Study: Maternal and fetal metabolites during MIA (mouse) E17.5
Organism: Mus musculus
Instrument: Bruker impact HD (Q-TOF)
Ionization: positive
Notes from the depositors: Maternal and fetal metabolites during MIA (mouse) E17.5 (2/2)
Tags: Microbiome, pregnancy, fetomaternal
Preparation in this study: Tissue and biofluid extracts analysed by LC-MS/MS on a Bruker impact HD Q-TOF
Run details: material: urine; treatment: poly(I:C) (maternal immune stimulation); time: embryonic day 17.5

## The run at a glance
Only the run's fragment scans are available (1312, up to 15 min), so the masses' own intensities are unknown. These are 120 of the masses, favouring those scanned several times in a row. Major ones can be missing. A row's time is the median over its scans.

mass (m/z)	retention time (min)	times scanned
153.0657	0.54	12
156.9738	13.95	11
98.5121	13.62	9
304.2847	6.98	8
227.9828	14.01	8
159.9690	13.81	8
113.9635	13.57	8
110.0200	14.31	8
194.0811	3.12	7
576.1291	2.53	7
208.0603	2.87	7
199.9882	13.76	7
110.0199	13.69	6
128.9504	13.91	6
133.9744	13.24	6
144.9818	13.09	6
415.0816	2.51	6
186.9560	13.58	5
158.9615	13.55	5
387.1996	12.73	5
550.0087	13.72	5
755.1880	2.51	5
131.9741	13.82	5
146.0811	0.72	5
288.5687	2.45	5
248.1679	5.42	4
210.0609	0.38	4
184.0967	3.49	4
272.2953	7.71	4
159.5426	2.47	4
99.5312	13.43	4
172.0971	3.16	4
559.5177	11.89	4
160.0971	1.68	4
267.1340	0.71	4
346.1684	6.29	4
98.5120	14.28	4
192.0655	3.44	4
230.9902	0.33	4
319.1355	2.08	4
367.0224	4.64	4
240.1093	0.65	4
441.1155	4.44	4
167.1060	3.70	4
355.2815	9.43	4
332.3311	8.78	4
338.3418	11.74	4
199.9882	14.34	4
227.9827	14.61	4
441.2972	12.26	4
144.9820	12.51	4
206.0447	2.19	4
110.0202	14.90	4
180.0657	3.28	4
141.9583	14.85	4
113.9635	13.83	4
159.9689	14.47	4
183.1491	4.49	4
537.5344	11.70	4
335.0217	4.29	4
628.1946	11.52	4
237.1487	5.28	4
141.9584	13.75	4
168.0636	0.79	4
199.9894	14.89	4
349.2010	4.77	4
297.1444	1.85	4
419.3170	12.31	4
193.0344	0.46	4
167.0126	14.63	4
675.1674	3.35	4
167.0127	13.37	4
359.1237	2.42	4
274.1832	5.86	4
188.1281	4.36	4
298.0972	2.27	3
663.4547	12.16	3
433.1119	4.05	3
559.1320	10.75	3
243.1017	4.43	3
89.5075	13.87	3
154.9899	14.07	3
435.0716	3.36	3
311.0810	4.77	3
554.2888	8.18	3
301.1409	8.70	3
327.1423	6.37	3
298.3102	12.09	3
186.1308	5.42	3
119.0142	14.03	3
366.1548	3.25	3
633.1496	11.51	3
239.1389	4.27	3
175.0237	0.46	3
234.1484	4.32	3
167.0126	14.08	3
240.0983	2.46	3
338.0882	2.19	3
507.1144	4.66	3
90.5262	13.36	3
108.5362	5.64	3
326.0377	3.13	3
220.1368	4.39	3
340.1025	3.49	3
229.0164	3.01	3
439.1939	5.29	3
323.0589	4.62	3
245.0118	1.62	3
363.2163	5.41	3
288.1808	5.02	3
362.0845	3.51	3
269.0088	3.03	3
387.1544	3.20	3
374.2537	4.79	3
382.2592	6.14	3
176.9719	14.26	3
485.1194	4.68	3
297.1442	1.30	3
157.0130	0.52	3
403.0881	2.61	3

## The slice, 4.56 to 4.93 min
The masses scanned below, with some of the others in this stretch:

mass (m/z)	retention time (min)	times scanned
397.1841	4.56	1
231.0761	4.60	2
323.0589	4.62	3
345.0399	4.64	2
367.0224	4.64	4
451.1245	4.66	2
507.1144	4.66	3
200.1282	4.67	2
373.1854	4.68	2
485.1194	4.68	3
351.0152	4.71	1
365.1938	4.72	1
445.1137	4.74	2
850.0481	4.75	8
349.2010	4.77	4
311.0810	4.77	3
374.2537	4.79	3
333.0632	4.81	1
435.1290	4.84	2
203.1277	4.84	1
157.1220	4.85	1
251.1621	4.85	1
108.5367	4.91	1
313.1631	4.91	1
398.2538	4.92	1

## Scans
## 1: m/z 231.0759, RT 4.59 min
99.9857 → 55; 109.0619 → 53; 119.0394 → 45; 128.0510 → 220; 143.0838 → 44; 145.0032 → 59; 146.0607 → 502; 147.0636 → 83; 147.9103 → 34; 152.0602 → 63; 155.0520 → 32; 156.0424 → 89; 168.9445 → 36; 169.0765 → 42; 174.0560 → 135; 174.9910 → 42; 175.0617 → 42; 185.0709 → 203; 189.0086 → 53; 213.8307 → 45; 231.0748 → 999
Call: Ion C12H11N2O3+, likely [M+H]+ of C12H10N2O3; structure open. Likely class: Carboxylic acids and derivatives. A better scan would help confirm this.
Possible structures for C12H10N2O3 [M+H]+ (probability):
- 2-(quinoline-2-carbonylamino)acetic acid, O=C(O)CNC(=O)c1ccc2ccccc2n1 41%
- 2-(isoquinoline-1-carbonylamino)acetic acid, O=C(O)CNC(=O)c1nccc2ccccc12 (in silico) 7%
- something else 52%
Peak assignments:
- 146.0607 = C9H8NO+ (loss of C3H3NO2)
- 169.0765 = C11H9N2+ (loss of CH2O3)
- 174.0560 = C10H8NO2+ (loss of C2H3NO)
- 185.0709 = C11H9N2O+ (loss of CH2O2)
- 231.0748 = precursor

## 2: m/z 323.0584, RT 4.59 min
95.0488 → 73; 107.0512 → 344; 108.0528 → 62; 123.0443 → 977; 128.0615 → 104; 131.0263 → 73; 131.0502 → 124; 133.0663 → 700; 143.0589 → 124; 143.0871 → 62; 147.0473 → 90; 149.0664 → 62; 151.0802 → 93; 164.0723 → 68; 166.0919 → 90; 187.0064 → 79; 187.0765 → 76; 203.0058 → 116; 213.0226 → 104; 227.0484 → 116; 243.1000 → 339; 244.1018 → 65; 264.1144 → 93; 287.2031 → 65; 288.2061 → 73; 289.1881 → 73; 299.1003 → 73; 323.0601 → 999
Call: Best ion formula, uncertain: C15H15O6S+.
Possible structures for C15H14O6S [M+H]+ (probability):
- O=S(=O)(O)Oc1ccc(C2COc3cc(O)ccc3C2)cc1 18%
- something else 82%
Peak assignments:
- 95.0488 = C6H7O+
- 123.0443 = C7H7O2+
- 131.0502 = C9H7O+ (loss of C6H8O5S)
- 187.0064 = C7H7O4S+ (loss of C8H8O2)
- 187.0765 = C12H11O2+ (loss of C3H4O4S)
- 213.0226 = C9H9O4S+ (loss of C6H6O2)
- 243.1000 = C15H15O3+ (loss of SO3)
- 323.0601 = precursor

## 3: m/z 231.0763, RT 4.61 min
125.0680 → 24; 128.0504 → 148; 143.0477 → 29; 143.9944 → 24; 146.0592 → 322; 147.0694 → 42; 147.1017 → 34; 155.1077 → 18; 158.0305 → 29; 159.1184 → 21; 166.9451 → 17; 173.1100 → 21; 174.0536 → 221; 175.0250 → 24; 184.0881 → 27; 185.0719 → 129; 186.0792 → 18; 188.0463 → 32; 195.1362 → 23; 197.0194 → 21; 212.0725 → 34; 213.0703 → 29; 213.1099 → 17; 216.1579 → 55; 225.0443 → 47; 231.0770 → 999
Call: Ion C12H11N2O3+, likely [M+H]+ of C12H10N2O3; structure open. Likely class: Carboxylic acids and derivatives. A better scan would help confirm this.
Possible structures for C12H10N2O3 [M+H]+ (probability):
- 2-(quinoline-2-carbonylamino)acetic acid, O=C(O)CNC(=O)c1ccc2ccccc2n1 44%
- 2-(isoquinoline-1-carbonylamino)acetic acid, O=C(O)CNC(=O)c1nccc2ccccc12 (in silico) 4%
- something else 52%
Peak assignments:
- 128.0504 = C9H6N+ (loss of C3H5NO3)
- 146.0592 = C9H8NO+ (loss of C3H3NO2)
- 174.0536 = C10H8NO2+ (loss of C2H3NO)
- 185.0719 = C11H9N2O+ (loss of CH2O2)
- 231.0770 = precursor

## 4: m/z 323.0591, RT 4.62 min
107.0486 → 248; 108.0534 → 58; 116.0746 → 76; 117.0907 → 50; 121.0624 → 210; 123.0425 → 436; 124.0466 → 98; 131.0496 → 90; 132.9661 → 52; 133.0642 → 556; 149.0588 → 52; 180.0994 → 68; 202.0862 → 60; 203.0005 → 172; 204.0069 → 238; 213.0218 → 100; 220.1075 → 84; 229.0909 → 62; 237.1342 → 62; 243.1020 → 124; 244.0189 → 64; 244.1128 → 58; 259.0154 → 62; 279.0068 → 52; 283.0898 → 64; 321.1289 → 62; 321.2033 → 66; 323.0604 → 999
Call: Ion C15H15O6S+, likely [M+H]+ of C15H14O6S; structure open.
Possible structures for C15H14O6S [M+H]+ (probability):
- O=S(=O)(O)Oc1ccc(C2COc3cc(O)ccc3C2)cc1 19%
- something else 81%
Peak assignments:
- 107.0486 = C7H7O+
- 131.0496 = C9H7O+ (loss of C6H8O5S)
- 133.0642 = C9H9O+ (loss of C6H6O5S)
- 149.0588 = C9H9O2+ (loss of C6H6O4S)
- 203.0005 = C7H7O5S+ (loss of C8H8O)
- 213.0218 = C9H9O4S+ (loss of C6H6O2)
- 243.1020 = C15H15O3+ (loss of SO3)
- 323.0604 = precursor

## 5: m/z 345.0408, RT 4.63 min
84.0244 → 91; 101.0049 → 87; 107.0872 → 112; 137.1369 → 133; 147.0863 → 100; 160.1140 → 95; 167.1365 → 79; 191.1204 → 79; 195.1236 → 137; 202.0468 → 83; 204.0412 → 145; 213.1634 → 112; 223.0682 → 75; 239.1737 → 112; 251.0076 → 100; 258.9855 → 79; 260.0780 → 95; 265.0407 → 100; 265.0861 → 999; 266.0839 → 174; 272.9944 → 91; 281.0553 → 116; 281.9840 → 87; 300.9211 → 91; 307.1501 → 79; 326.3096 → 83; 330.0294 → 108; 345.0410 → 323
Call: Elutes with scan 4, and the two masses fit one molecule, C15H14O6S, as [M+H]+ there and [M+Na]+ here. The ion is then C15H14NaO6S+.

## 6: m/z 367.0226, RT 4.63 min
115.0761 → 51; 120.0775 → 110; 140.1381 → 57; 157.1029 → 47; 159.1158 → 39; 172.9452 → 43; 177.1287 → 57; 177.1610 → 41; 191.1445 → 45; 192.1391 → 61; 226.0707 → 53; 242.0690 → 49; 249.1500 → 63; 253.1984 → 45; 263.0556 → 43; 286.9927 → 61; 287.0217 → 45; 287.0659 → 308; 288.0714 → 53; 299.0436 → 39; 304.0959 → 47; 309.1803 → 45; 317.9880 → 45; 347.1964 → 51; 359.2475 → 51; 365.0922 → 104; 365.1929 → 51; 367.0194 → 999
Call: Appears at about the same time as scan 4, and together they fit one molecule, C15H14O6S, as [M+H]+ there and [M+2Na-H]+ here. Without that clue: Precursor loses SO3 to 287.0659.

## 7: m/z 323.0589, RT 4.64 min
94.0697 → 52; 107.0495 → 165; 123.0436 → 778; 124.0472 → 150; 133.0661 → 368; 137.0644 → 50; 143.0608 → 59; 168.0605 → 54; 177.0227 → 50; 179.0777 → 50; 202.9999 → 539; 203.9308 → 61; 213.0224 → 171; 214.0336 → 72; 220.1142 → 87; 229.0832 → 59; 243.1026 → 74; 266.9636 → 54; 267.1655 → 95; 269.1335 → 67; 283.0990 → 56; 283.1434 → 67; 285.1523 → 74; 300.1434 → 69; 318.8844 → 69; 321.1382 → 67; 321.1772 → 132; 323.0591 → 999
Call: Ion C15H15O6S+, likely [M+H]+ of C15H14O6S; structure open.
Peak assignments:
- 107.0495 = C7H7O+
- 123.0436 = C7H7O2+
- 133.0661 = C9H9O+ (loss of C6H6O5S)
- 177.0227 = C6H9O4S+ (loss of C9H6O2)
- 202.9999 = C7H7O5S+ (loss of C8H8O)
- 213.0224 = C9H9O4S+ (loss of C6H6O2)
- 243.1026 = C15H15O3+ (loss of SO3)
- 323.0591 = precursor

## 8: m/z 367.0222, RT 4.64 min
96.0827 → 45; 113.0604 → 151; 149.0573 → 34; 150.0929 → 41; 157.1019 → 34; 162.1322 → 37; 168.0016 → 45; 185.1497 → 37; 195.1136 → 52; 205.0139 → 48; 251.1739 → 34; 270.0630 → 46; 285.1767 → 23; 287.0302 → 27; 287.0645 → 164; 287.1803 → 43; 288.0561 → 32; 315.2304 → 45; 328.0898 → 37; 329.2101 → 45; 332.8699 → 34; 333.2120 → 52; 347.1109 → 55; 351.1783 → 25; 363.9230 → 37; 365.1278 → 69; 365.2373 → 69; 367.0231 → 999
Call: Appears at about the same time as scan 4, and together they fit one molecule, C15H14O6S, as [M+H]+ there and [M+2Na-H]+ here. From this scan alone: Precursor loses SO3 to 287.0645.

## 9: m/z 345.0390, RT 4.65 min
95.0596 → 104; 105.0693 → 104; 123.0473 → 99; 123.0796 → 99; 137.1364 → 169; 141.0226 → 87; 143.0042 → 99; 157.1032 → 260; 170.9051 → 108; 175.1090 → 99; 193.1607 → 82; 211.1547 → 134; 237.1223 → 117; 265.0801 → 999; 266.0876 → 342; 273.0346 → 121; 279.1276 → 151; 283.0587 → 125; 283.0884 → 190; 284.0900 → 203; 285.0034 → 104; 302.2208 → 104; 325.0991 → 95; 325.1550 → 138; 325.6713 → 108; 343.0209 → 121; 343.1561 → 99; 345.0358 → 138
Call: Elutes with scan 4, and the two masses fit one molecule, C15H14O6S, as [M+H]+ there and [M+Na]+ here. The ion is then C15H14NaO6S+.

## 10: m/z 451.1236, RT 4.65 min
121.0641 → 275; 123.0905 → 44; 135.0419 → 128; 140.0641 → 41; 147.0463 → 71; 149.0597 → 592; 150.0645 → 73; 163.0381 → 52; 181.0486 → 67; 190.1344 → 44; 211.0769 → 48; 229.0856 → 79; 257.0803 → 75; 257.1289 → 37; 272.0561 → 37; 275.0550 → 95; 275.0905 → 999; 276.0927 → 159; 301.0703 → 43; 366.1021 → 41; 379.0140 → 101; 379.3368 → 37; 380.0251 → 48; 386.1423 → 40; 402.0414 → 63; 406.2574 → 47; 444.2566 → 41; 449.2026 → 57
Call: Ion C21H23O11+, likely [M+H]+ of C21H22O11; structure open.
Peak assignments:
- 121.0641 = C8H9O+
- 149.0597 = C9H9O2+
- 163.0381 = C9H7O3+
- 181.0486 = C9H9O4+
- 211.0769 = C14H11O2+
- 229.0856 = C14H13O3+
- 257.0803 = C15H13O4+ (loss of C6H10O7)
- 275.0550 = C14H11O6+ (loss of C7H12O5)
- 275.0905 = C15H15O5+ (loss of C6H8O6)
- 301.0703 = C16H13O6+ (loss of C5H10O5)

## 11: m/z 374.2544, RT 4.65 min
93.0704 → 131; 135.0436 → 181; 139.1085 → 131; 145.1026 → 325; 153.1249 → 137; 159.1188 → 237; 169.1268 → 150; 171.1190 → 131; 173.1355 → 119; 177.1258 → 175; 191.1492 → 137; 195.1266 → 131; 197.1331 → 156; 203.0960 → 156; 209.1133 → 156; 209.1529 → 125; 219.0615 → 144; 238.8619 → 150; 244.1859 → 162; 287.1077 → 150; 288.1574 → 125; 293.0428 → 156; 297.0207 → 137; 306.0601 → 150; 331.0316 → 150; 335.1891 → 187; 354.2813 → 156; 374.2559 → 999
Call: Best ion formula, uncertain: C19H36NO6+. A better scan would help confirm this.

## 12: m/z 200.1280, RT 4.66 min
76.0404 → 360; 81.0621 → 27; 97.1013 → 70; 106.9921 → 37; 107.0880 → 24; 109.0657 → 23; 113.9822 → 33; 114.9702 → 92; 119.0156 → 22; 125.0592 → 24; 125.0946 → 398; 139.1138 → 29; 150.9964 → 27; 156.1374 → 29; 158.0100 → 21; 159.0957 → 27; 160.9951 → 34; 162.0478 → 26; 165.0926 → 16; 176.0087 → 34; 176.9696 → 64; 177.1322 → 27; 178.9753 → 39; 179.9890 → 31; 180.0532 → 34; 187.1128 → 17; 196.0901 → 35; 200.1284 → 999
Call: Ion C10H18NO3+, likely [M+H]+ of C10H17NO3; structure open.

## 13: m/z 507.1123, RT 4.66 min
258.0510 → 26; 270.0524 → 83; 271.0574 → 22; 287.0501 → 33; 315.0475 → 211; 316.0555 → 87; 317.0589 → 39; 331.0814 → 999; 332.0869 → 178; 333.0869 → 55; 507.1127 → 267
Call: Ion C23H23O13+, likely [M+H]+ of C23H22O13; structure open. Likely class: Flavonoids.
Possible structures for C23H22O13 [M+H]+ (probability):
- 7-GlcA tricin, COc1cc(-c2cc(=O)c3c(O)cc(OC4OC(C(=O)O)C(O)C(O)C4O)cc3o2)cc(OC)c1O 13%
- something else 87%
Peak assignments:
- 315.0475 = C16H11O7+ (loss of C7H12O6)
- 331.0814 = C17H15O7+ (loss of C6H8O6)
- 507.1127 = precursor

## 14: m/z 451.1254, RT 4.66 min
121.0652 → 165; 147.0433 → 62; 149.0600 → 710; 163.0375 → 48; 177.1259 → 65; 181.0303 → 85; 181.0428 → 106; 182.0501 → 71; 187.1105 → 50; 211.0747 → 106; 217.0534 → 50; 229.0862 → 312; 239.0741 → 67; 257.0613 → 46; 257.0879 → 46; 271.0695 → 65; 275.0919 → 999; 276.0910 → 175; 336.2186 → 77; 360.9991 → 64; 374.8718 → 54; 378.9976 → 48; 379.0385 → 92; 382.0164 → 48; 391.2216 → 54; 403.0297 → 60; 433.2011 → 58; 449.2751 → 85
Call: Best ion formula, uncertain: C21H23O11+.
Peak assignments:
- 121.0652 = C8H9O+
- 147.0433 = C9H7O2+
- 149.0600 = C9H9O2+
- 187.1105 = C13H15O+
- 211.0747 = C14H11O2+
- 229.0862 = C14H13O3+
- 239.0741 = C8H15O8+
- 275.0919 = C15H15O5+ (loss of C6H8O6)

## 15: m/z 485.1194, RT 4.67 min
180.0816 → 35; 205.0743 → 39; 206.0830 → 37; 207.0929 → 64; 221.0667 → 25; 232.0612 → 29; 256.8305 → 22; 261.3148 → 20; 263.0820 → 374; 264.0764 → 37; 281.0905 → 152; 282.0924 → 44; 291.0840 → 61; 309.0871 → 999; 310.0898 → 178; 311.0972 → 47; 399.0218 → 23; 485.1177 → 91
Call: Ion C23H21N2O10+, likely [M+H]+ of C23H20N2O10; structure open.
Possible structures for C23H20N2O10 [M+H]+ (probability):
- O=C(OC1OC(C(=O)O)C(O)C(O)C1O)c1cc2c([nH]c3ccccc32)c(-c2ccc(CO)o2)n1 (in silico) 13%
- O=C(O)c1cc2c3ccccc3n(C3OC(C(=O)O)C(O)C(O)C3O)c2c(-c2ccc(CO)o2)n1 (in silico) 3%
- something else 84%
Peak assignments:
- 207.0929 = C14H11N2+
- 263.0820 = C16H11N2O2+
- 281.0905 = C16H13N2O3+
- 309.0871 = C17H13N2O4+ (loss of C6H8O6)
- 485.1177 = precursor

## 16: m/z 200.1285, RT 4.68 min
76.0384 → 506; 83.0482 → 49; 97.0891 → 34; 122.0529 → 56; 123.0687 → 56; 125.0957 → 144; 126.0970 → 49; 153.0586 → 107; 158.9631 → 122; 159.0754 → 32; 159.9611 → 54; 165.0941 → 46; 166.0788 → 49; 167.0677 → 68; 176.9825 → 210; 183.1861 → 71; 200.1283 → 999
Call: Ion C10H18NO3+, likely [M+H]+ of C10H17NO3; structure open. Likely class: Carboxylic acids and derivatives.
Peak assignments:
- 76.0384 = C2H6NO2+ (loss of C8H12O)
- 83.0482 = C5H7O+ (loss of C5H11NO2)
- 125.0957 = C8H13O+ (loss of C2H5NO2)
- 200.1283 = precursor

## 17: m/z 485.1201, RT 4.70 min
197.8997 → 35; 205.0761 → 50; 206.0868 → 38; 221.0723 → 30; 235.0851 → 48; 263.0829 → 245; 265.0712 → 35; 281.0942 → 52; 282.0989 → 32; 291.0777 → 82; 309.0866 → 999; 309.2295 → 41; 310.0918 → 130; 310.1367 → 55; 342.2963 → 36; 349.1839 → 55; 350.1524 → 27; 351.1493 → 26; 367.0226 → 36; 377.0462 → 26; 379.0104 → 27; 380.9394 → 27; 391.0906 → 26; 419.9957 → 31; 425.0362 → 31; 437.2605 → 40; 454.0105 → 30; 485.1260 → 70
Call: Ion C23H21N2O10+, likely [M+H]+ of C23H20N2O10; structure open. A better scan would help confirm this.
Peak assignments:
- 205.0761 = C14H9N2+
- 235.0851 = C15H11N2O+
- 263.0829 = C16H11N2O2+
- 291.0777 = C17H11N2O3+ (loss of C6H10O7)
- 309.0866 = C17H13N2O4+ (loss of C6H8O6)

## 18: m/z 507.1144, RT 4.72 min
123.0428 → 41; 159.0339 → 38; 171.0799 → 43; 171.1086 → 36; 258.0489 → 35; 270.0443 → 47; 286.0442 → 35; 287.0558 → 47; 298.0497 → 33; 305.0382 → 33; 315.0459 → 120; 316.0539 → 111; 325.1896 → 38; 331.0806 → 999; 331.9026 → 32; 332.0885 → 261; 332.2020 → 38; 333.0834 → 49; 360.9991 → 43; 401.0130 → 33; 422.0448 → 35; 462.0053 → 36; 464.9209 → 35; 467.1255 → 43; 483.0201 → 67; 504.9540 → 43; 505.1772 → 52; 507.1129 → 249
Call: Ion C23H23O13+, likely [M+H]+ of C23H22O13; structure open. Likely class: Flavonoids.
Peak assignments:
- 123.0428 = C7H7O2+
- 171.0799 = C12H11O+
- 287.0558 = C15H11O6+
- 331.0806 = C17H15O7+ (loss of C6H8O6)
- 333.0834 = C13H17O10+ (loss of C10H6O3)
- 507.1129 = precursor

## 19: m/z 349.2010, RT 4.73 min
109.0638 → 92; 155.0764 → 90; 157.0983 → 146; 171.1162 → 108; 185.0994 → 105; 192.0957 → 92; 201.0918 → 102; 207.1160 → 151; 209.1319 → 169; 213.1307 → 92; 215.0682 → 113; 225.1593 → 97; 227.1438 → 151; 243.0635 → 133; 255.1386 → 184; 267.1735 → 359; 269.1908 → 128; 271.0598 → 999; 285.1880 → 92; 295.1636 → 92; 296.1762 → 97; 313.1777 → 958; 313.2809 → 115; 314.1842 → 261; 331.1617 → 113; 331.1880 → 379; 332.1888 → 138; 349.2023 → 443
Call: Ion C20H29O5+, likely [M+H]+ of C20H28O5; structure open.

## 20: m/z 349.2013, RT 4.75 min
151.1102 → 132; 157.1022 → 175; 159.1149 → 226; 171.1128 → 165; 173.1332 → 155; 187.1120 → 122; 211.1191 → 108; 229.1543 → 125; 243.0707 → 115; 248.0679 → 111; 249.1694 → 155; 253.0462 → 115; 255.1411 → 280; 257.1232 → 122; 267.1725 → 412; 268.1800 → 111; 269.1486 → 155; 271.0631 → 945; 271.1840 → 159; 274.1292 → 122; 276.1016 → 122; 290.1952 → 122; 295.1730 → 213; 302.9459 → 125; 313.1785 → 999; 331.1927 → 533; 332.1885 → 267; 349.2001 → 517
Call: Ion C20H29O5+, likely [M+H]+ of C20H28O5; structure open.

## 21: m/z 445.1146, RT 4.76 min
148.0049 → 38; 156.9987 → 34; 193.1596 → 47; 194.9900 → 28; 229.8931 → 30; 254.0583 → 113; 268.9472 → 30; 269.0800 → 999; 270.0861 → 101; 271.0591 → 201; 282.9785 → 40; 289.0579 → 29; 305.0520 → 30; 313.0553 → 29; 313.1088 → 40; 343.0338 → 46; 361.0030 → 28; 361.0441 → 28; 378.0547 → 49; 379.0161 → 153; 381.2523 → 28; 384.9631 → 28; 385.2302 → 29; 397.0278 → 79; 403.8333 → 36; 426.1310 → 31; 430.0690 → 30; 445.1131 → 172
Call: Ion C22H21O10+, likely [M+H]+ of C22H20O10; structure open. Likely class: Flavonoids.
Possible structures for C22H20O10 [M+H]+ (probability):
- COc1cc2oc(=O)cc(-c3ccccc3)c2cc1OC1OC(C(=O)O)C(O)C(O)C1O 9%
- COc1cc2c(=O)c(-c3ccccc3)coc2cc1OC1OC(C(=O)O)C(O)C(O)C1O 7%
- COc1ccc2c(=O)c(-c3ccccc3)coc2c1OC1OC(C(=O)O)C(O)C(O)C1O 6%
- something else 78%
Peak assignments:
- 269.0800 = C16H13O4+ (loss of C6H8O6)
- 271.0591 = C15H11O5+ (loss of C7H10O5)
- 445.1131 = precursor

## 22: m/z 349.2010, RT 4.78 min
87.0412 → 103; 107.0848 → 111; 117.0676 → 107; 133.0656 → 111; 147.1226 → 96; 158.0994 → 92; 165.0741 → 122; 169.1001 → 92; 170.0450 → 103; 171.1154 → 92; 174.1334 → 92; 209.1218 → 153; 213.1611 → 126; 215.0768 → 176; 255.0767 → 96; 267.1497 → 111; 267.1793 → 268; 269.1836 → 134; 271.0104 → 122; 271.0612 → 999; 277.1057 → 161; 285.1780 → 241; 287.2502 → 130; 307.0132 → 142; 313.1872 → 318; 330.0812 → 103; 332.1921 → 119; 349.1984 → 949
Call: Best ion formula, uncertain: C20H29O5+. Some main peaks are unassigned, so the spectrum may be mixed.

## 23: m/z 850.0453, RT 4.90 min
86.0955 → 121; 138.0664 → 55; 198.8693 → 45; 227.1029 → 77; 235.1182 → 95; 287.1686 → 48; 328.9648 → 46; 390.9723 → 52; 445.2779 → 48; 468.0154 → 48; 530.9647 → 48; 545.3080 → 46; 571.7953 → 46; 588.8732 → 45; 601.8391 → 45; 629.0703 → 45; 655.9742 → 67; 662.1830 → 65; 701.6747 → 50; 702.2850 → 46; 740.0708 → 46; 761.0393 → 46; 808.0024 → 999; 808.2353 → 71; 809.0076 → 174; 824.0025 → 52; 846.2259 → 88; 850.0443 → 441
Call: Precursor loses C3H6 to 808.0024.

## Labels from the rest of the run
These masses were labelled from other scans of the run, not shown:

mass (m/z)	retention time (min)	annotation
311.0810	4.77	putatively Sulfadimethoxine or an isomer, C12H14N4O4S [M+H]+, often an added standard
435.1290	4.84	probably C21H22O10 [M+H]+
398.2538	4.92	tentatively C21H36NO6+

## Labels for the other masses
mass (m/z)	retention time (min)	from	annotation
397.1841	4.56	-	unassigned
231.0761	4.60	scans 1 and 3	probably C12H10N2O3 [M+H]+
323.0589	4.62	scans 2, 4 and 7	probably C15H14O6S [M+H]+
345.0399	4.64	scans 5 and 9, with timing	probably [M+Na]+ of the molecule that gives 323.0589 (C15H14O6S)
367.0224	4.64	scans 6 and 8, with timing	probably [M+2Na-H]+ of the molecule that gives 323.0589 (C15H14O6S)
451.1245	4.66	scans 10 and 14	probably C21H22O11 [M+H]+
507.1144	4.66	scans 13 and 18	probably C23H22O13 [M+H]+
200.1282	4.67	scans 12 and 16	probably C10H17NO3 [M+H]+
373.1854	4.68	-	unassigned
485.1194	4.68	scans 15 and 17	probably C23H20N2O10 [M+H]+
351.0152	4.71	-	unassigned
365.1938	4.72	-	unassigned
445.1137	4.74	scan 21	probably C22H20O10 [M+H]+
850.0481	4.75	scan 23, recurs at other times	unassigned (perhaps background, or a peak's tail)
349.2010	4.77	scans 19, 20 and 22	probably C20H28O5 [M+H]+
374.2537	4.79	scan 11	tentatively C19H36NO6+
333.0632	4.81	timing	probably [M+Na]+ of the molecule that gives 311.0810 (putatively Sulfadimethoxine or an isomer), often an added standard
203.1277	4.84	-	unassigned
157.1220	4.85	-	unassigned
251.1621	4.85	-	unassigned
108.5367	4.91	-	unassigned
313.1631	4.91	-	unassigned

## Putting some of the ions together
- At 4.62 min, 3 masses probably come from one molecule, C15H14O6S: 323.0589 [M+H]+, 345.0399 [M+Na]+ and 367.0224 [M+2Na-H]+.
- At 4.77 min, 2 masses probably come from one molecule, putatively Sulfadimethoxine or an isomer (C12H14N4O4S), often an added standard: 311.0810 [M+H]+ and 333.0632 [M+Na]+.